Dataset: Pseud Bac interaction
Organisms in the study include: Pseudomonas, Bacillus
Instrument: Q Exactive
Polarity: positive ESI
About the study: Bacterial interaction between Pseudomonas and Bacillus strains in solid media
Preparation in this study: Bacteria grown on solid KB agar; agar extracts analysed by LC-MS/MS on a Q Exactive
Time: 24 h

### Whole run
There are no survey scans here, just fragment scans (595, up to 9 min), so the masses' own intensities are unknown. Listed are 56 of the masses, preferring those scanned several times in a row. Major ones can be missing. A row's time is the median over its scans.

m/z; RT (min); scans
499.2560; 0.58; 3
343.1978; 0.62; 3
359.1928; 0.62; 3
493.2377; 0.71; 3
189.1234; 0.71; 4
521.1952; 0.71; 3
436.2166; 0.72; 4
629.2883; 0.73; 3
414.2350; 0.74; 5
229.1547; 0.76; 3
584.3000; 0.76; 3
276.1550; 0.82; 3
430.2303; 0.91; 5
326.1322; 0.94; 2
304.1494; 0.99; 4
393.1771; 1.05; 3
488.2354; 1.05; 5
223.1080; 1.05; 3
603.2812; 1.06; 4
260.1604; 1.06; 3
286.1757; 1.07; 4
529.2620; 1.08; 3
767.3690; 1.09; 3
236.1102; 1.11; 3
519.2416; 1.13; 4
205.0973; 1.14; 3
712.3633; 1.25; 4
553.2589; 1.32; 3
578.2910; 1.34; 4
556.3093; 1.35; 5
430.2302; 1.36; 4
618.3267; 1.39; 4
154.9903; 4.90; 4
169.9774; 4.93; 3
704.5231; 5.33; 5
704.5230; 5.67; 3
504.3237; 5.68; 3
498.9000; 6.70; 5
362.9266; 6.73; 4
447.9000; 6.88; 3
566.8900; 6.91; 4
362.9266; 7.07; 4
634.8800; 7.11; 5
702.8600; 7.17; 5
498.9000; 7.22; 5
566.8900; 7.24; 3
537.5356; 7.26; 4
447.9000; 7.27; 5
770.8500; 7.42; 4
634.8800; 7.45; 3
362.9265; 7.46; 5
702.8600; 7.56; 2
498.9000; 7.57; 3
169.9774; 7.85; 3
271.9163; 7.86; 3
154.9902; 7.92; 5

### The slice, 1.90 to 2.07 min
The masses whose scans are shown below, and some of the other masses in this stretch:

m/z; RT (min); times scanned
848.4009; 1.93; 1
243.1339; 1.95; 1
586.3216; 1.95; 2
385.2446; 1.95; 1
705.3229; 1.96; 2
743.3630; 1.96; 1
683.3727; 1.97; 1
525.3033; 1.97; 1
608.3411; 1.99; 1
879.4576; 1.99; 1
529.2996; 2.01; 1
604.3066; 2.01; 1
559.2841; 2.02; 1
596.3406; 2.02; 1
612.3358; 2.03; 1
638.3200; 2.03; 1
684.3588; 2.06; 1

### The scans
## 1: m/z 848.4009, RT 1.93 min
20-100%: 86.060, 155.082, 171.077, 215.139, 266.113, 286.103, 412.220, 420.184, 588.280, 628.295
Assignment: Low-mass fragments fit 171.077 C7H11N2O3+, 155.082 C7H11N2O2+, 86.060 C4H8NO+.

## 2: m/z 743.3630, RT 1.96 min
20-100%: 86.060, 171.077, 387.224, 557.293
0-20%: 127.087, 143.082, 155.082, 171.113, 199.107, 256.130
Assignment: Low-mass fragments fit 171.077 C7H11N2O3+, 155.082 C7H11N2O2+, 127.087 C6H11N2O+, 86.060 C4H8NO+.

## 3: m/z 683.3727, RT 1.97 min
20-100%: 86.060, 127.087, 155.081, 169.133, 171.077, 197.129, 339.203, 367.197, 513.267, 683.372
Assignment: Best ion formula, uncertain: C30H51N8O10+.
Peak formulas, by exact mass: 86.060: C4H8NO+ | 127.087: C6H11N2O+ | 155.081: C7H11N2O2+ | 169.133: C9H17N2O+ | 171.077: C7H11N2O3+ | 197.129: C10H17N2O2+ | 513.267: C22H37N6O8+ | 683.372: C30H51N8O10+ precursor

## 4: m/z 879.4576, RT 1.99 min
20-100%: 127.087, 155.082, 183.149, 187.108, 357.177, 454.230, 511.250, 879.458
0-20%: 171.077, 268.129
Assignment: Best ion formula, uncertain: C39H63N10O13+.
Peak formulas, by exact mass: 127.087: C6H11N2O+ | 155.082: C7H11N2O2+ | 171.077: C7H11N2O3+ | 183.149: C10H19N2O+ | 187.108: C8H15N2O3+ | 268.129: C12H18N3O4+ | 879.458: C39H63N10O13+ precursor

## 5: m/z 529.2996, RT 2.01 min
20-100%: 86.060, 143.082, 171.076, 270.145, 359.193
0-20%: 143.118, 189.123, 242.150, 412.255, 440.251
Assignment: C23H41N6O8+; most likely C23H40N6O8 as [M+H]+. No structure assigned. Class: Carboxylic acids and derivatives.
Peak formulas, by exact mass: 86.060: C4H8NO+ | 143.082: C6H11N2O2+ | 143.118: C7H15N2O+ | 171.076: C7H11N2O3+ | 189.123: C8H17N2O3+ | 242.150: C11H20N3O3+ | 270.145: C12H20N3O4+ | 359.193: C15H27N4O6+ | 412.255: C19H34N5O5+ | 440.251: C20H34N5O6+

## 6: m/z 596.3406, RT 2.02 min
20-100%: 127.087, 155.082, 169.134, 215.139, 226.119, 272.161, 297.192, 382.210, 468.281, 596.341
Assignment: C27H46N7O8+; most likely C27H45N7O8 as [M+H]+. No structure assigned. Class: Polypeptides.
Peak formulas, by exact mass: 127.087: C6H11N2O+ | 155.082: C7H11N2O2+ | 169.134: C9H17N2O+ | 215.139: C10H19N2O3+ | 226.119: C10H16N3O3+ | 468.281: C22H38N5O6+ | 596.341: C27H46N7O8+ precursor

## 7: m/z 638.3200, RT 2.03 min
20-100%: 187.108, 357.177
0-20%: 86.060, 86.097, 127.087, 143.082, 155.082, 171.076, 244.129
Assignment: Low-mass fragments fit 171.076 C7H11N2O3+, 155.082 C7H11N2O2+, 143.082 C6H11N2O2+, 86.097 C5H12N+, 86.060 C4H8NO+.

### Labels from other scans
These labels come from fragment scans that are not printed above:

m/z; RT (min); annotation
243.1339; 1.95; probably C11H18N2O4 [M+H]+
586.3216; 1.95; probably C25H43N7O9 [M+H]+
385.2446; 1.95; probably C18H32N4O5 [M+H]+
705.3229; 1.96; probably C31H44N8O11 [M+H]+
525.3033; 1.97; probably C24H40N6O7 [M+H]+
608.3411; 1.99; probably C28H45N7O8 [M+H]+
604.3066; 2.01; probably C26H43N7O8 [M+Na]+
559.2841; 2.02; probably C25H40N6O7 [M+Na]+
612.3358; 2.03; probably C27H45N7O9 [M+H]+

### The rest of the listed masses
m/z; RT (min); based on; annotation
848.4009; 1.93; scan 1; unknown
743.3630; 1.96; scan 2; unknown
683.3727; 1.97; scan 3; tentatively C30H51N8O10+
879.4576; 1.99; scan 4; tentatively C39H63N10O13+
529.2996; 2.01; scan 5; probably C23H40N6O8 [M+H]+
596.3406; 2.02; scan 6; probably C27H45N7O8 [M+H]+
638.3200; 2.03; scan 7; unknown
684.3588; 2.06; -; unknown